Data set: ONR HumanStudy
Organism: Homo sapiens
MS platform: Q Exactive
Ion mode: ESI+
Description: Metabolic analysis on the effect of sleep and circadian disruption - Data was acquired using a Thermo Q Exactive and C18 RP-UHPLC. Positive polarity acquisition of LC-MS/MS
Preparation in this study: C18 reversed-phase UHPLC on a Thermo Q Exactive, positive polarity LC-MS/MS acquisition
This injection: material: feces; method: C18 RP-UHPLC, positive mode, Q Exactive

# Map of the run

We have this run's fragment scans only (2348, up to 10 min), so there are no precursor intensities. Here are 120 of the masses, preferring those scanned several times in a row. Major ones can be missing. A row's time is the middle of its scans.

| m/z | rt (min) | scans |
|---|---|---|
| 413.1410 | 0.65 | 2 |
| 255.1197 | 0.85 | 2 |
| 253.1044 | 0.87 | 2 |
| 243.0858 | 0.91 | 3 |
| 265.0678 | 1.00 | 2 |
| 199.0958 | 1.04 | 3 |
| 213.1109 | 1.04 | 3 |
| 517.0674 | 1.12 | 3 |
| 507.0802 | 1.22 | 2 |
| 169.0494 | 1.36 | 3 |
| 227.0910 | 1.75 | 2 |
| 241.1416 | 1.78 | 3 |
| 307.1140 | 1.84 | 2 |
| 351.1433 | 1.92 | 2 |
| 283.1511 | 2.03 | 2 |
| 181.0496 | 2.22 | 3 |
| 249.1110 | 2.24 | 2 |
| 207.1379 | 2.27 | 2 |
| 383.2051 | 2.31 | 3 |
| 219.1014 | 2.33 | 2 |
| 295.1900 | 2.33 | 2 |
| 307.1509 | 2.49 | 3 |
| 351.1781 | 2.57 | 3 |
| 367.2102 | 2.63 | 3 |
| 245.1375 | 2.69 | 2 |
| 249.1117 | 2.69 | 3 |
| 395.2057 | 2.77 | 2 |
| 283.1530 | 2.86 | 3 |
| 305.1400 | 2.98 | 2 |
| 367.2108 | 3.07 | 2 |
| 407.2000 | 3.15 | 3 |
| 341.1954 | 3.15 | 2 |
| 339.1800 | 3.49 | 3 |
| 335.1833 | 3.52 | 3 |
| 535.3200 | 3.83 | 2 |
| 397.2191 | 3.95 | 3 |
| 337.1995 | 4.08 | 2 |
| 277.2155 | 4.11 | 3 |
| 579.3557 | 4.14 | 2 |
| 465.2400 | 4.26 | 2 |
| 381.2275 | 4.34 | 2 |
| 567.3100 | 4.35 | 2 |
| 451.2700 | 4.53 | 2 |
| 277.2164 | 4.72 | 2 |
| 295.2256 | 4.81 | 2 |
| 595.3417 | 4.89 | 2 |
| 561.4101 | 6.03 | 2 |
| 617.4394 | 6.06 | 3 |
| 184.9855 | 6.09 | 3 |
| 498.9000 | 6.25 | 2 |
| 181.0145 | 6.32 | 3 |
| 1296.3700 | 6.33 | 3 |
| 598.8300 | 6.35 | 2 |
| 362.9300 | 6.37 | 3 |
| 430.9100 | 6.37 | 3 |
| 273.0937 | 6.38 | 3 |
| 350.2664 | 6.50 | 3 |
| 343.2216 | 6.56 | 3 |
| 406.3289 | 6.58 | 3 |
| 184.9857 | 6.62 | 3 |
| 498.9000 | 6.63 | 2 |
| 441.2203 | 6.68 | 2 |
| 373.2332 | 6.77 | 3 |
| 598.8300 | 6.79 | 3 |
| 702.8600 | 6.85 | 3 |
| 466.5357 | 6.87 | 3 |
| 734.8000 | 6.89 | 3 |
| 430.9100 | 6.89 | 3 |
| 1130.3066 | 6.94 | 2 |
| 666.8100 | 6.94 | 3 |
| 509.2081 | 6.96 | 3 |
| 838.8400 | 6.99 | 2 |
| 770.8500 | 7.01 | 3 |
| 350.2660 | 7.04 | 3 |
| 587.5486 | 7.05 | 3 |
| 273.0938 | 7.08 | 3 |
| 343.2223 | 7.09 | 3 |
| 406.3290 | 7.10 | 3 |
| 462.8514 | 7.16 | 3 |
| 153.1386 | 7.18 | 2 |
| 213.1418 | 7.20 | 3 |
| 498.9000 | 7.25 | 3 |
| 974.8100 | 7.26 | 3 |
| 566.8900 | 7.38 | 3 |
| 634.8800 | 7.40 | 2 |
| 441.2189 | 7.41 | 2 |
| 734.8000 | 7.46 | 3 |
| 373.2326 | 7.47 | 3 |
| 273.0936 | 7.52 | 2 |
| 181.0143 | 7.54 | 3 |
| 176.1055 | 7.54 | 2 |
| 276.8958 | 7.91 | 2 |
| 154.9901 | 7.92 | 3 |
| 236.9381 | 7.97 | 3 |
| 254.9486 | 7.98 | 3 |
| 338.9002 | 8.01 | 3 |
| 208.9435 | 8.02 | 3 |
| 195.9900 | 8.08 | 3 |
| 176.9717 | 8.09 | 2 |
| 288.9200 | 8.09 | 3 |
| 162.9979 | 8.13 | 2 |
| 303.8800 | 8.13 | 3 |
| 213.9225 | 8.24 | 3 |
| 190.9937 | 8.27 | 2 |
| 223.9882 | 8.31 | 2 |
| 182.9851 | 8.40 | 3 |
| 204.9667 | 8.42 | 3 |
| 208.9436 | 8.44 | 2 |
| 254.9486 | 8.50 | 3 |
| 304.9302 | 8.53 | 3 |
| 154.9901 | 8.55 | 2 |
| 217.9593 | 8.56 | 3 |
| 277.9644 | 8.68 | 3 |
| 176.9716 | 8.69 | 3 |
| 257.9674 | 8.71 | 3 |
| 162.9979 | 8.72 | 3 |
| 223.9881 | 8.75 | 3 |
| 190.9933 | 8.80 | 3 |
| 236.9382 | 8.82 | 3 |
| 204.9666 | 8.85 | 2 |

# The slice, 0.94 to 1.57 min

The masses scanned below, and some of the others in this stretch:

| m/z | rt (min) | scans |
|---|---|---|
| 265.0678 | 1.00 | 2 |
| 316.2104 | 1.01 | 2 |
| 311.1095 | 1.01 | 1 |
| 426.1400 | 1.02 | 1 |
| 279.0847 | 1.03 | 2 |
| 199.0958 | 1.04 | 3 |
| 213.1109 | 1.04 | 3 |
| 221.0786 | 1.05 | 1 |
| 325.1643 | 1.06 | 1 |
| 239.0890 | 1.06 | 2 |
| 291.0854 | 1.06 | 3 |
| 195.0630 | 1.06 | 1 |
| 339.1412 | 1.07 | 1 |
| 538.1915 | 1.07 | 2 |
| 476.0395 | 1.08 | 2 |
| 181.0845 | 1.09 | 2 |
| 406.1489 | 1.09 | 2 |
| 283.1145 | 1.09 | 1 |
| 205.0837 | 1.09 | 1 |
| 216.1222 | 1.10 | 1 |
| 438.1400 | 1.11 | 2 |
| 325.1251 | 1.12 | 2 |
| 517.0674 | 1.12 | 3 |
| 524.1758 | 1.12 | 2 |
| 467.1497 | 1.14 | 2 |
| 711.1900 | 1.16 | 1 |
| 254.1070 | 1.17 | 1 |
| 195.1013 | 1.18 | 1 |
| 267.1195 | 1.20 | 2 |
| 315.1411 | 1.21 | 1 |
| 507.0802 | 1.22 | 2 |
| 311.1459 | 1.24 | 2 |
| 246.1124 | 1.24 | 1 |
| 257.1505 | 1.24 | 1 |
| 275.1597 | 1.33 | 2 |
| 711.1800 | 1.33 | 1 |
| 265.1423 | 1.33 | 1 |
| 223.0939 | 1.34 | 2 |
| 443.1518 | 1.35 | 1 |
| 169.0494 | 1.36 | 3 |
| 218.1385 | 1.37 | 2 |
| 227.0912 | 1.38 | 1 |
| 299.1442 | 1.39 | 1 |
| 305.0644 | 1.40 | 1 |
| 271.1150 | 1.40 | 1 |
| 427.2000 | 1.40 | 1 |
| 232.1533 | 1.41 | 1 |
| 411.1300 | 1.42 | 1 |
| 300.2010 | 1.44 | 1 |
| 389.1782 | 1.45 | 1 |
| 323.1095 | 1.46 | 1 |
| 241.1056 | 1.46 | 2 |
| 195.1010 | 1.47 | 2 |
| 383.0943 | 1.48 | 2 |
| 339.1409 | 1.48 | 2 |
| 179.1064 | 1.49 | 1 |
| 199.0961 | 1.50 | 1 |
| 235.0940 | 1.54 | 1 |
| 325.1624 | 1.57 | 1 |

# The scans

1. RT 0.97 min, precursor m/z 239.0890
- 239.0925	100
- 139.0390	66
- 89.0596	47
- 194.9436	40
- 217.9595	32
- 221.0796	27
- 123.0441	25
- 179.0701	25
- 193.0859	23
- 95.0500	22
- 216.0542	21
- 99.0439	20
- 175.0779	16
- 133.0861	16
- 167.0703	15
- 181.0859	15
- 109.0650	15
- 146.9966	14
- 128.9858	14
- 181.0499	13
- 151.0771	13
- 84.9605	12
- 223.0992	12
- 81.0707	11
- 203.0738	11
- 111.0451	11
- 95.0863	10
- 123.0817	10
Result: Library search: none. No formula scored well. Losses from the precursor: H2O to 221.0796. Fragments with one fitting formula: 95.0863 C7H11+, 89.0596 C4H9O2+, 81.0707 C6H9+.

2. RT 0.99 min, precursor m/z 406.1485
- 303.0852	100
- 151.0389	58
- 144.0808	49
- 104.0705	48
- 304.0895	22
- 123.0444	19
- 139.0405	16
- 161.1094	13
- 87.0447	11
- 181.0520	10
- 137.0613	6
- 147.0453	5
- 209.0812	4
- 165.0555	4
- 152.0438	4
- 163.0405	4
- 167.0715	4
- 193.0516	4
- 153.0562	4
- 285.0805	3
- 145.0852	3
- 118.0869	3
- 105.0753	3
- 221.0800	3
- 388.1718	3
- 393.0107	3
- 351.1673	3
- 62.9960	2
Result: C20H24NO8+; most likely C20H23NO8 as [M+H]+. No structure assigned. Likely class: Flavonoids.
Structure candidates for C20H23NO8 [M+H]+, most likely first: O=C(O)CCCNCc1c(O)cc(O)c2c1OC(c1ccc(O)c(O)c1)C(O)C2 (in silico) 0.20 | something else 0.80
Annotated peaks: m/z 87.0447 C4H7O2+ | m/z 104.0705 C4H10NO2+ | m/z 123.0444 C7H7O2+ | m/z 137.0613 C8H9O2+ | m/z 139.0405 C7H7O3+ | m/z 144.0808 C10H10N+ | m/z 147.0453 C9H7O2+ | m/z 151.0389 C8H7O3+ | m/z 165.0555 C9H9O3+ | m/z 209.0812 C11H13O4+ | m/z 303.0852 C16H15O6+

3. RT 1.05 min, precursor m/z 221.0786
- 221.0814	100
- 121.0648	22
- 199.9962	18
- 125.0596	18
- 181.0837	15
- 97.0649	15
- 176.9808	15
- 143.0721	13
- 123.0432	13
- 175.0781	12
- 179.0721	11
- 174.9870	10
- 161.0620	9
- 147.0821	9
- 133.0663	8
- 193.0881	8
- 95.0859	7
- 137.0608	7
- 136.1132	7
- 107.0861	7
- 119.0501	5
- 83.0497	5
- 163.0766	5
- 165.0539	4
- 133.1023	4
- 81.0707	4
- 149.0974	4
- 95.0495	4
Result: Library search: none. No formula scored well. Fragments with one fitting formula: 107.0861 C8H11+, 95.0859 C7H11+, 81.0707 C6H9+.

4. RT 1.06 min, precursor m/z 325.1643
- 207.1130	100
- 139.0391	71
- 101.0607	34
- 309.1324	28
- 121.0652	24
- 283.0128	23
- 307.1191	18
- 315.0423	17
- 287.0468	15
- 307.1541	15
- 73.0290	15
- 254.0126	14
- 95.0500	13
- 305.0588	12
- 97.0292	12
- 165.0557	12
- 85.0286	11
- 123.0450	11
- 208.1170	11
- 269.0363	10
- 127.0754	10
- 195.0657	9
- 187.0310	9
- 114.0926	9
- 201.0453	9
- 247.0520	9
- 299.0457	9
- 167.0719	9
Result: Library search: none. Tentative formulas, best first: C18H21N4O2+, score 0.09. Losses from the precursor: H2O to 307.1541. Fragments with one fitting formula: 114.0926 C6H12NO+, 85.0286 C4H5O2+, 73.0290 C3H5O2+.

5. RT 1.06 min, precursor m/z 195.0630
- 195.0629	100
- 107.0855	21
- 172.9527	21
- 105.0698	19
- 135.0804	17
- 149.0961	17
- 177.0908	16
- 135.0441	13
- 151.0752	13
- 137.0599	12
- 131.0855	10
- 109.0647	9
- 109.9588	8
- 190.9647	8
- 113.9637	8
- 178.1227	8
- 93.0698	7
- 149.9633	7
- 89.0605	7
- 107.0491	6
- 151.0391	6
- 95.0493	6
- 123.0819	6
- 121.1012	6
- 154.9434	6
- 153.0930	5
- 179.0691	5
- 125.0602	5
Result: Ion formula probably C10H11O4+. A better scan would help confirm this.

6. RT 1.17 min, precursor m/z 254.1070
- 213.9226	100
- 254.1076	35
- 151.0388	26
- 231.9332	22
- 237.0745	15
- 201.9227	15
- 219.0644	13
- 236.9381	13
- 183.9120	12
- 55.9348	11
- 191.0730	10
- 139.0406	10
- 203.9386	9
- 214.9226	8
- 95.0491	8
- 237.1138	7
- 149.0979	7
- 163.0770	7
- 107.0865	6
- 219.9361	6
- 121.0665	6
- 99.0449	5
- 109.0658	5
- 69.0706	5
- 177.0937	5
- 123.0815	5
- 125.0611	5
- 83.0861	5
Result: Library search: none. No formula scored well. Fragments with one fitting formula: 107.0865 C8H11+, 69.0706 C5H9+.

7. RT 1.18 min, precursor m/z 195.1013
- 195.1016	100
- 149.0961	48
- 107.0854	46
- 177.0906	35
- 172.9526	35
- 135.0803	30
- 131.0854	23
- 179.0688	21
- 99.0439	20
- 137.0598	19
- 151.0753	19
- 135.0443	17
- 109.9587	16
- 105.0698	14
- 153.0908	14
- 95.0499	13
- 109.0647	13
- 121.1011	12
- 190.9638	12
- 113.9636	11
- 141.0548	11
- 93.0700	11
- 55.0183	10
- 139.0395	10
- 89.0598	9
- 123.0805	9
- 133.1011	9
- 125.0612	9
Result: The ion is C11H15O3+.
Annotated peaks: m/z 55.0183 C3H3O+ | m/z 93.0700 C7H9+ | m/z 95.0499 C6H7O+ | m/z 99.0439 C5H7O2+ (C6H8O lost) | m/z 105.0698 C8H9+ (C3H6O3 lost) | m/z 107.0854 C8H11+ (C3H4O3 lost) | m/z 109.0647 C7H9O+ (C4H6O2 lost) | m/z 125.0612 C7H9O2+ (C4H6O lost) | m/z 131.0854 C10H11+ (CH2O2 + H2O lost) | m/z 133.1011 C10H13+ (CH2O3 lost) | m/z 135.0443 C8H7O2+ (C3H8O lost) | m/z 137.0598 C8H9O2+ (C3H6O lost) | m/z 139.0395 C7H7O3+ (C4H8 lost) | m/z 141.0548 C7H9O3+ (C4H6 lost) | m/z 149.0961 C10H13O+ (CH2O2 lost) | m/z 151.0753 C9H11O2+ (C2H4O lost) | m/z 153.0908 C9H13O2+ (C2H2O lost) | m/z 177.0906 C11H13O2+ (H2O lost) | m/z 179.0688 C10H11O3+ (CH4 lost) | m/z 195.1016 C11H15O3+ precursor

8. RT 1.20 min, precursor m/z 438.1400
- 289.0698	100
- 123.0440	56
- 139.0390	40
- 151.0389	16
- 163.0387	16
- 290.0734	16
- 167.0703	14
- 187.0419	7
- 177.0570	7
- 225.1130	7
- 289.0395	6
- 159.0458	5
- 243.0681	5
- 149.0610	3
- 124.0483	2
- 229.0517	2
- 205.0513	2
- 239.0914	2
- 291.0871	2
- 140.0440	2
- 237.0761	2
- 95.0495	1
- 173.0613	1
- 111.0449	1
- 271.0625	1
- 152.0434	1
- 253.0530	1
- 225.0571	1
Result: C20H24NO10+; most likely C20H20O10 as [M+NH4]+. No structure assigned.
Annotated peaks: m/z 123.0440 C7H7O2+ | m/z 139.0390 C7H7O3+ | m/z 151.0389 C8H7O3+ | m/z 163.0387 C9H7O3+ | m/z 167.0703 C9H11O3+ | m/z 225.1130 C12H17O4+ | m/z 289.0698 C15H13O6+

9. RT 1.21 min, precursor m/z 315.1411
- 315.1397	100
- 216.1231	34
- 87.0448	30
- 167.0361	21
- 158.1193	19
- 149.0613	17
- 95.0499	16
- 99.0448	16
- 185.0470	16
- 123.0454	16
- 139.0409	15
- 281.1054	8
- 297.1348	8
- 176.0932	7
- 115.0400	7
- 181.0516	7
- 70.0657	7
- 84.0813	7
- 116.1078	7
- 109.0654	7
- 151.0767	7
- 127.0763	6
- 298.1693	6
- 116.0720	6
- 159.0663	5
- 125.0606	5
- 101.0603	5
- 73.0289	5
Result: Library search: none. No formula scored well. Fragments with one fitting formula: 116.0720 C5H10NO2+, 87.0448 C4H7O2+, 84.0813 C5H10N+, 73.0289 C3H5O2+, 70.0657 C4H8N+.

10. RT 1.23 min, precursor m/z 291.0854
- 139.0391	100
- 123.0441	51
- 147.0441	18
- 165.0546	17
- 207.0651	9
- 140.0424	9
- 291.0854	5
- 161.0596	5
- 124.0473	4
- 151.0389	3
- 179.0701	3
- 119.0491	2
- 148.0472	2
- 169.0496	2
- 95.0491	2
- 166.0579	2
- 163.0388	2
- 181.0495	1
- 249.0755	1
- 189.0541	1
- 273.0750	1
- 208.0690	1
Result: epicatechin, C15H14O6, [M+H]+, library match (level 2). SMILES Oc1cc(O)c2c(c1)OC(c1ccc(O)c(O)c1)C(O)C2 Alternative with the same formula: 3`,4,4`,5,7-Pentahydroxyflavan (Oc1cc(O)c2c(c1)OC(c1ccc(O)c(O)c1)CC2O).
Annotated peaks: m/z 95.0491 C6H7O+ | m/z 119.0491 C8H7O+ | m/z 123.0441 C7H7O2+ | m/z 139.0391 C7H7O3+ | m/z 147.0441 C9H7O2+ | m/z 151.0389 C8H7O3+ | m/z 161.0596 C10H9O2+ | m/z 163.0388 C9H7O3+ | m/z 165.0546 C9H9O3+ | m/z 169.0496 C8H9O4+ | m/z 179.0701 C10H11O3+ | m/z 181.0495 C9H9O4+ | m/z 189.0541 C11H9O3+ | m/z 207.0651 C11H11O4+ (C4H4O2 lost) | m/z 249.0755 C13H13O5+ (C2H2O lost) | m/z 291.0854 C15H15O6+ precursor

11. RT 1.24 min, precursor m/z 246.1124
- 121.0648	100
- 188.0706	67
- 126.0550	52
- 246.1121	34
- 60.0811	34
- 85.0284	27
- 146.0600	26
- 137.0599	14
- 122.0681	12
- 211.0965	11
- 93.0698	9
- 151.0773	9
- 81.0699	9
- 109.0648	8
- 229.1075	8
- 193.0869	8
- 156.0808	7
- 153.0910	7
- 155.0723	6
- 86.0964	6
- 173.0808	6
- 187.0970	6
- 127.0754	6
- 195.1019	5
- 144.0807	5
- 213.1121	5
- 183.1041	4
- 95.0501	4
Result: Ion formula probably C14H16NO3+.
Annotated peaks: m/z 60.0811 C3H10N+ | m/z 81.0699 C6H9+ | m/z 85.0284 C4H5O2+ | m/z 93.0698 C7H9+ | m/z 95.0501 C6H7O+ | m/z 109.0648 C7H9O+ | m/z 121.0648 C8H9O+ | m/z 126.0550 C6H8NO2+ | m/z 127.0754 C7H11O2+ | m/z 137.0599 C8H9O2+ | m/z 144.0807 C10H10N+ | m/z 146.0600 C9H8NO+ | m/z 153.0910 C9H13O2+ (C5H3NO lost) | m/z 156.0808 C11H10N+ (C3H6O3 lost) | m/z 188.0706 C11H10NO2+ (C3H6O lost) | m/z 193.0869 C11H13O3+ (C3H3N lost) | m/z 246.1121 C14H16NO3+ precursor

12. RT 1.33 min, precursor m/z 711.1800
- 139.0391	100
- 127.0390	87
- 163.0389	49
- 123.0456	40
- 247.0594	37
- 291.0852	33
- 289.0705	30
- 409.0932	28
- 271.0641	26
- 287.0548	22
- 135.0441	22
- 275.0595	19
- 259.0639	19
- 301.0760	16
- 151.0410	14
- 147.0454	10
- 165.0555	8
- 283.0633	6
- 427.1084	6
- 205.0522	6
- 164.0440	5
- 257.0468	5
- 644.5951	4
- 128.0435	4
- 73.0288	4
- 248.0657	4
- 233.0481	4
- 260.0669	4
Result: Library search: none. Tentative formulas, best first: C28H39O19S+, score 0.41.

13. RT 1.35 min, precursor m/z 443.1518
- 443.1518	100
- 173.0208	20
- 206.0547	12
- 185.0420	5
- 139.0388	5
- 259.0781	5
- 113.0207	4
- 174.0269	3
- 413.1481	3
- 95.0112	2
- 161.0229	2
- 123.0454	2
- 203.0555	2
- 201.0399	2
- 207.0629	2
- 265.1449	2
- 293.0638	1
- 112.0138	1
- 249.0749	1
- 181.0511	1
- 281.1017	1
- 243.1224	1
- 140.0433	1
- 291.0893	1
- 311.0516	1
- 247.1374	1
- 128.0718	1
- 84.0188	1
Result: C18H28NaO11+; most likely C18H28O11 as [M+Na]+. No structure assigned.
Annotated peaks: m/z 113.0207 C3H6NaO3+ | m/z 123.0454 C7H7O2+ | m/z 139.0388 C7H7O3+ | m/z 161.0229 C9H5O3+ | m/z 173.0208 C8H6NaO3+ | m/z 185.0420 C6H10NaO5+ | m/z 201.0399 C8H9O6+ | m/z 203.0555 C8H11O6+ | m/z 207.0629 C9H12NaO4+ | m/z 259.0781 C9H16NaO7+ | m/z 265.1449 C15H21O4+ | m/z 293.0638 C12H14NaO7+ | m/z 443.1518 C18H28NaO11+ precursor

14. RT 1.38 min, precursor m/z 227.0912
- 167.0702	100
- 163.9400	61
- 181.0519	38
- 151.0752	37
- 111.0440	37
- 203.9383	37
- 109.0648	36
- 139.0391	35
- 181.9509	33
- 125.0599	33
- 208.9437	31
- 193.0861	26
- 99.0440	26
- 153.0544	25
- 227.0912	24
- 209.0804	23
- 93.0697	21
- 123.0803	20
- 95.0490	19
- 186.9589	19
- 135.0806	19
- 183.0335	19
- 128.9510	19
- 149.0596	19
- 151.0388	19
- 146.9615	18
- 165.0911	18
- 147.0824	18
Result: The ion is C11H15O5+.
Structure candidates for C11H14O5 [M+H]+, most likely first: Papyracillic acid A, C=C1C(C)C(C)(O)OC12OC(=O)C=C2OC 0.06 | Setosphapyrone C, COc1cc(=O)oc(C)c1CCCC(=O)O 0.04 | something else 0.90
Annotated peaks: m/z 93.0697 C7H9+ | m/z 95.0490 C6H7O+ | m/z 99.0440 C5H7O2+ | m/z 109.0648 C7H9O+ | m/z 111.0440 C6H7O2+ | m/z 125.0599 C7H9O2+ | m/z 139.0391 C7H7O3+ (C4H8O2 lost) | m/z 149.0596 C9H9O2+ (C2H6O3 lost) | m/z 151.0388 C8H7O3+ (C3H8O2 lost) | m/z 151.0752 C9H11O2+ (C2H4O3 lost) | m/z 153.0544 C8H9O3+ (C3H6O2 lost) | m/z 165.0911 C10H13O2+ (CH2O3 lost) | m/z 167.0702 C9H11O3+ (C2H4O2 lost) | m/z 209.0804 C11H13O4+ (H2O lost) | m/z 227.0912 C11H15O5+ precursor

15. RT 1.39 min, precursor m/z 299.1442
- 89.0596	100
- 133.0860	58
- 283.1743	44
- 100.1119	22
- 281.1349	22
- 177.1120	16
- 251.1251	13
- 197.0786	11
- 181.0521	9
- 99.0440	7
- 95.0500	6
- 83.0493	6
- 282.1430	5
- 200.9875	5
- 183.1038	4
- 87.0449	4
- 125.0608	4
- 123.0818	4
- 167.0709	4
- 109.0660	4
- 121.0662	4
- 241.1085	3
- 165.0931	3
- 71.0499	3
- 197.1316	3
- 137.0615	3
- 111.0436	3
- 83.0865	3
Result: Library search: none. No formula scored well. Losses from the precursor: H2O to 281.1349. Fragments with one fitting formula: 100.1119 C6H14N+, 89.0596 C4H9O2+.

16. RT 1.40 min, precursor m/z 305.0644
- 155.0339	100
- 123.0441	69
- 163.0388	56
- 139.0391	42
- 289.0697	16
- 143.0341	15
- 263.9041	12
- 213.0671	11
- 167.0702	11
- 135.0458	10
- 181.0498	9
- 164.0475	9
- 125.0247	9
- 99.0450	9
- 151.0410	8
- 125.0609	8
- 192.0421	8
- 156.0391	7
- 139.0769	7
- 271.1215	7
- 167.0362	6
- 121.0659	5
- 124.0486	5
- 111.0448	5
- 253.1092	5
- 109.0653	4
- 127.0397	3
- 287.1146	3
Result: Ion formula probably C15H13O7+. A better scan would help confirm this.
Annotated peaks: m/z 99.0450 C5H7O2+ | m/z 111.0448 C6H7O2+ | m/z 121.0659 C8H9O+ | m/z 123.0441 C7H7O2+ | m/z 125.0247 C6H5O3+ | m/z 125.0609 C7H9O2+ | m/z 139.0391 C7H7O3+ | m/z 143.0341 C6H7O4+ | m/z 155.0339 C7H7O4+ | m/z 163.0388 C9H7O3+ | m/z 181.0498 C9H9O4+

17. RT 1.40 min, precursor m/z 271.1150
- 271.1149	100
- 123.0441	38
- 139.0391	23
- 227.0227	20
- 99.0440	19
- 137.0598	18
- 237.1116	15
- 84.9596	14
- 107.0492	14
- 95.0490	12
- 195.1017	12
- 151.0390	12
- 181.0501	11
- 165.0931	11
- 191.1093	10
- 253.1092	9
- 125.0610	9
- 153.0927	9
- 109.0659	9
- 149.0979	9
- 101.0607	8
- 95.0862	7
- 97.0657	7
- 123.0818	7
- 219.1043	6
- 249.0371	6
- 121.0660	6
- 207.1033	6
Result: Ion formula probably C11H20NaO6+. The call may need more than this one scan.
Annotated peaks: m/z 95.0490 C6H7O+ | m/z 95.0862 C7H11+ | m/z 97.0657 C6H9O+ | m/z 99.0440 C5H7O2+ | m/z 101.0607 C5H9O2+ | m/z 107.0492 C7H7O+ | m/z 109.0659 C7H9O+ | m/z 121.0660 C8H9O+ | m/z 123.0441 C7H7O2+ | m/z 125.0610 C7H9O2+ | m/z 137.0598 C8H9O2+ | m/z 139.0391 C7H7O3+ | m/z 151.0390 C8H7O3+ | m/z 153.0927 C9H13O2+ | m/z 195.1017 C11H15O3+ | m/z 271.1149 C11H20NaO6+ precursor

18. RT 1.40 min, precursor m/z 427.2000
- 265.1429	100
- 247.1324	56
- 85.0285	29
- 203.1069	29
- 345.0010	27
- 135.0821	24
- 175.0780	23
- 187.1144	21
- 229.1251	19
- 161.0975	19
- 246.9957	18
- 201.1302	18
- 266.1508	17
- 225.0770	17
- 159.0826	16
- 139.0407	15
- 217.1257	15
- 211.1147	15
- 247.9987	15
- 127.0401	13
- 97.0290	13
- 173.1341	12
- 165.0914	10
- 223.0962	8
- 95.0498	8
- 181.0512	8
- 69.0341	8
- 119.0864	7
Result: C21H31O9+; most likely C21H30O9 as [M+H]+. No structure assigned.
Annotated peaks: m/z 69.0341 C4H5O+ | m/z 85.0285 C4H5O2+ | m/z 95.0498 C6H7O+ | m/z 97.0290 C5H5O2+ | m/z 119.0864 C9H11+ | m/z 127.0401 C6H7O3+ | m/z 161.0975 C11H13O+ | m/z 165.0914 C10H13O2+ | m/z 173.1341 C13H17+ | m/z 181.0512 C9H9O4+ | m/z 203.1069 C13H15O2+ | m/z 223.0962 C12H15O4+ | m/z 225.0770 C11H13O5+ | m/z 247.1324 C15H19O3+ | m/z 265.1429 C15H21O4+

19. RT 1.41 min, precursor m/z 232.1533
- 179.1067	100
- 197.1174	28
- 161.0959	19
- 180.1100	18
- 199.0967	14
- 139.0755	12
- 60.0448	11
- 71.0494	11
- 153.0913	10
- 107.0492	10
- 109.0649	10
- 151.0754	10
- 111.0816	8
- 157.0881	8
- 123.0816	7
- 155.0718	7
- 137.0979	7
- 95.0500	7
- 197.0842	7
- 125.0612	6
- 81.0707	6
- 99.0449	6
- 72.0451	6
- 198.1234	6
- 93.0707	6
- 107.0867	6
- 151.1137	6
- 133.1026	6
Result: C11H22NO4+; most likely C11H18O4 as [M+NH4]+. No structure assigned.
Annotated peaks: m/z 71.0494 C4H7O+ | m/z 81.0707 C6H9+ | m/z 93.0707 C7H9+ | m/z 95.0500 C6H7O+ | m/z 99.0449 C5H7O2+ | m/z 107.0492 C7H7O+ | m/z 107.0867 C8H11+ | m/z 109.0649 C7H9O+ | m/z 111.0816 C7H11O+ | m/z 125.0612 C7H9O2+ | m/z 133.1026 C10H13+ | m/z 139.0755 C8H11O2+ | m/z 151.0754 C9H11O2+ | m/z 153.0913 C9H13O2+ | m/z 155.0718 C8H11O3+ | m/z 161.0959 C11H13O+ | m/z 179.1067 C11H15O2+ (2 H2O + NH3 lost) | m/z 197.1174 C11H17O3+ (H2O + NH3 lost)

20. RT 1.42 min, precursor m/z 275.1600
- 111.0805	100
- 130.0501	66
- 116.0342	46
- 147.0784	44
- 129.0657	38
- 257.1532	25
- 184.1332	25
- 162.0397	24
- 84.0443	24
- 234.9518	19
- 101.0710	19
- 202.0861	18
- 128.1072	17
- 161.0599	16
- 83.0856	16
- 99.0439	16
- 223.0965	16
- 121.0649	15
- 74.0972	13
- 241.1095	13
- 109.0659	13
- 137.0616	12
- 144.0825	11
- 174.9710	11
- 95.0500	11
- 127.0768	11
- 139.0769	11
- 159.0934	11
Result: Ion formula probably C12H23N2O5+.
Annotated peaks: m/z 74.0972 C4H12N+ | m/z 83.0856 C6H11+ | m/z 84.0443 C4H6NO+ | m/z 95.0500 C6H7O+ | m/z 99.0439 C5H7O2+ | m/z 101.0710 C4H9N2O+ | m/z 109.0659 C7H9O+ | m/z 111.0805 C7H11O+ | m/z 116.0342 C4H6NO3+ | m/z 121.0649 C8H9O+ | m/z 127.0768 C7H11O2+ | m/z 128.1072 C7H14NO+ | m/z 129.0657 C5H9N2O2+ | m/z 130.0501 C5H8NO3+ | m/z 139.0769 C8H11O2+ | m/z 161.0599 C10H9O2+ | m/z 162.0397 C5H8NO5+ | m/z 184.1332 C10H18NO2+ (C2H5NO3 lost)

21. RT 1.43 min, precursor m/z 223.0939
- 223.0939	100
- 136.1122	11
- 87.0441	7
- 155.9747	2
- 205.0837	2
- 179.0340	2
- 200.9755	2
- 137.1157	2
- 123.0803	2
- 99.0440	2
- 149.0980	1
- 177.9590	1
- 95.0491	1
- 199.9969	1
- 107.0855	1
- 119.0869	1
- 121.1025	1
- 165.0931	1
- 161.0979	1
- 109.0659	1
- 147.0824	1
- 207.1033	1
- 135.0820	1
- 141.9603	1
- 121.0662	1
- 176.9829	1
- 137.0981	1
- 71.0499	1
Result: C10H16NaO4+; most likely C10H16O4 as [M+Na]+. No structure assigned.

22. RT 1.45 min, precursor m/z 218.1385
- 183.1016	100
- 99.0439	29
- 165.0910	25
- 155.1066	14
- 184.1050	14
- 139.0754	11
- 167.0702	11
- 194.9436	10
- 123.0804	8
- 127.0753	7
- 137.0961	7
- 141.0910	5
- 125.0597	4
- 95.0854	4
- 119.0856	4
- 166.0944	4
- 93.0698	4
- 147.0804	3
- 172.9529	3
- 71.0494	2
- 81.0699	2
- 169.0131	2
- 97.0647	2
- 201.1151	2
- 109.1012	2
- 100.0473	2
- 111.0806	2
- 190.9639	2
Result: Elutes with scan 21, and together they fit one molecule, C10H16O4, as [M+Na]+ there and [M+NH4]+ here. That would make the ion C10H20NO4+.
Structure candidates for C10H16O4 [M+NH4]+, most likely first: 6,9-dioxo-decanoic acid, CC(=O)CCC(=O)CCCCC(=O)O 0.18 | something else 0.82
Annotated peaks: m/z 95.0854 C7H11+ | m/z 99.0439 C5H7O2+ | m/z 125.0597 C7H9O2+ | m/z 127.0753 C7H11O2+ (C3H9NO2 lost) | m/z 137.0961 C9H13O+ | m/z 139.0754 C8H11O2+ | m/z 141.0910 C8H13O2+ (C2H7NO2 lost) | m/z 155.1066 C9H15O2+ (CH5NO2 lost) | m/z 165.0910 C10H13O2+ (2 H2O + NH3 lost) | m/z 183.1016 C10H15O3+ (H2O + NH3 lost)

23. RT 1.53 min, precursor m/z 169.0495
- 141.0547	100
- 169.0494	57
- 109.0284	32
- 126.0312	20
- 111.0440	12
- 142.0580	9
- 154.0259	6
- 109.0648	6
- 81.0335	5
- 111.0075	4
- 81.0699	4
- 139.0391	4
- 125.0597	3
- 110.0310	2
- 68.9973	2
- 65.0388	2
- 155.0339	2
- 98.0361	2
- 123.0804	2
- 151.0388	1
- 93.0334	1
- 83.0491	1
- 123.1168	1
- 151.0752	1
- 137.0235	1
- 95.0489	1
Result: C8H9O4+; most likely C8H8O4 as [M+H]+. No structure assigned.
Annotated peaks: m/z 81.0335 C5H5O+ (C3H4O3 lost) | m/z 109.0284 C6H5O2+ (C2H4O2 lost) | m/z 111.0075 C5H3O3+ (C3H6O lost) | m/z 111.0440 C6H7O2+ (C2H2O2 lost) | m/z 141.0547 C7H9O3+ (CO lost) | m/z 169.0494 C8H9O4+ precursor

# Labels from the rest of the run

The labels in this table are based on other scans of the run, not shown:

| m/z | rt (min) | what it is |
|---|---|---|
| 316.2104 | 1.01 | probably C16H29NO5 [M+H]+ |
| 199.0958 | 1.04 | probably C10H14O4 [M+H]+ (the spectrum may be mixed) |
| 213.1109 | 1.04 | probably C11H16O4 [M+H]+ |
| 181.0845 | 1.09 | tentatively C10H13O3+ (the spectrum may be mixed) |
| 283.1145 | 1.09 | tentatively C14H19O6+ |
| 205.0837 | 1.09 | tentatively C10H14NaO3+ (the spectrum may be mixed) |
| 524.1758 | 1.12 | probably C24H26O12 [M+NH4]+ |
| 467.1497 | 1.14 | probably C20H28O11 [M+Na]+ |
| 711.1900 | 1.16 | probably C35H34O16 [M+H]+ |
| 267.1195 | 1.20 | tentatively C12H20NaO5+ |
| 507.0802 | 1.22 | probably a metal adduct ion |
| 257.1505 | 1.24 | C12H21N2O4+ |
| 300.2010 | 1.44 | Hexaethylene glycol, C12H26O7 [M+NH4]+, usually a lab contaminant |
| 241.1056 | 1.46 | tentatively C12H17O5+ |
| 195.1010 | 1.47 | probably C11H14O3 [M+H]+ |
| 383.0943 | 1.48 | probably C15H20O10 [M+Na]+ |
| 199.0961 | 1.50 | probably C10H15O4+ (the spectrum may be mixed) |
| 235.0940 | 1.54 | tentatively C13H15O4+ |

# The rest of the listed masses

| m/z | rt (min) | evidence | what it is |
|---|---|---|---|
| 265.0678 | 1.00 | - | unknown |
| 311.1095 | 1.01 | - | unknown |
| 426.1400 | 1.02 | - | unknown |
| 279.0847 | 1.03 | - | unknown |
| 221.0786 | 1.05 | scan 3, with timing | probably [M+Na]+ of the molecule that gives 199.0958 (C10H14O4) |
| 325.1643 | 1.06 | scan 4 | unknown |
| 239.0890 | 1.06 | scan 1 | unknown |
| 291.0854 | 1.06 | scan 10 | putatively epicatechin or an isomer, C15H14O6 [M+H]+ |
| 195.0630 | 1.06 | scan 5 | tentatively C10H11O4+ |
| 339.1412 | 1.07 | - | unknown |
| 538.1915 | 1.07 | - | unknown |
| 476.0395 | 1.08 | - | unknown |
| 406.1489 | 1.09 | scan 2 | probably C20H23NO8 [M+H]+ |
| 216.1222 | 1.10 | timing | probably [M+NH4]+ of the molecule that gives 199.0958 (C10H14O4) |
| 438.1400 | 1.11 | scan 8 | probably C20H20O10 [M+NH4]+ |
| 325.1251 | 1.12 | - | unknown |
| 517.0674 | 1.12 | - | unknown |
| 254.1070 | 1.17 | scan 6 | unknown |
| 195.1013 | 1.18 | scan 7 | C11H15O3+ |
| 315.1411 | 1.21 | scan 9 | unknown |
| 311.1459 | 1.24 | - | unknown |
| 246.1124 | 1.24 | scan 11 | tentatively C14H16NO3+ |
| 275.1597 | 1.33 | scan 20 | tentatively C12H23N2O5+ |
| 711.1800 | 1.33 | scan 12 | unknown |
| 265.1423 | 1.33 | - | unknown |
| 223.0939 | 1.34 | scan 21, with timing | probably [M+Na]+ of the molecule that gives 218.1385 (C10H16O4) |
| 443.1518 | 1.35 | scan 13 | probably C18H28O11 [M+Na]+ |
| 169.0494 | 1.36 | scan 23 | probably C8H8O4 [M+H]+ |
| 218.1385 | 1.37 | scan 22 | probably C10H16O4 [M+NH4]+ |
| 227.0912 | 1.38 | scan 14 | C11H15O5+ |
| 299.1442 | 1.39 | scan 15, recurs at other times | unknown (perhaps background, or a peak's tail) |
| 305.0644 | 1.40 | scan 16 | tentatively C15H13O7+ |
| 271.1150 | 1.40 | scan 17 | tentatively C11H20NaO6+ |
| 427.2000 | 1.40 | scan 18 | probably C21H30O9 [M+H]+ |
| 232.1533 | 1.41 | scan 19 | probably C11H18O4 [M+NH4]+ |
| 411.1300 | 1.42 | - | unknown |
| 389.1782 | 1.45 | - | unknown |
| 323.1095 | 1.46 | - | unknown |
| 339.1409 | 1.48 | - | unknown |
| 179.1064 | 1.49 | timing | probably [M+H-2H2O]+ of the molecule that gives 232.1533 (C11H18O4) |
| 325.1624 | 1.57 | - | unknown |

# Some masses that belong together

- At 1.04 min, 3 masses probably come from one molecule, C10H14O4: 199.0958 [M+H]+, 221.0786 [M+Na]+ and 216.1222 [M+NH4]+.
- At 1.37 min, 2 masses probably come from one molecule, C10H16O4: 218.1385 [M+NH4]+ and 223.0939 [M+Na]+.
- At 1.41 min, 2 masses probably come from one molecule, C11H18O4: 232.1533 [M+NH4]+ and 179.1064 [M+H-2H2O]+.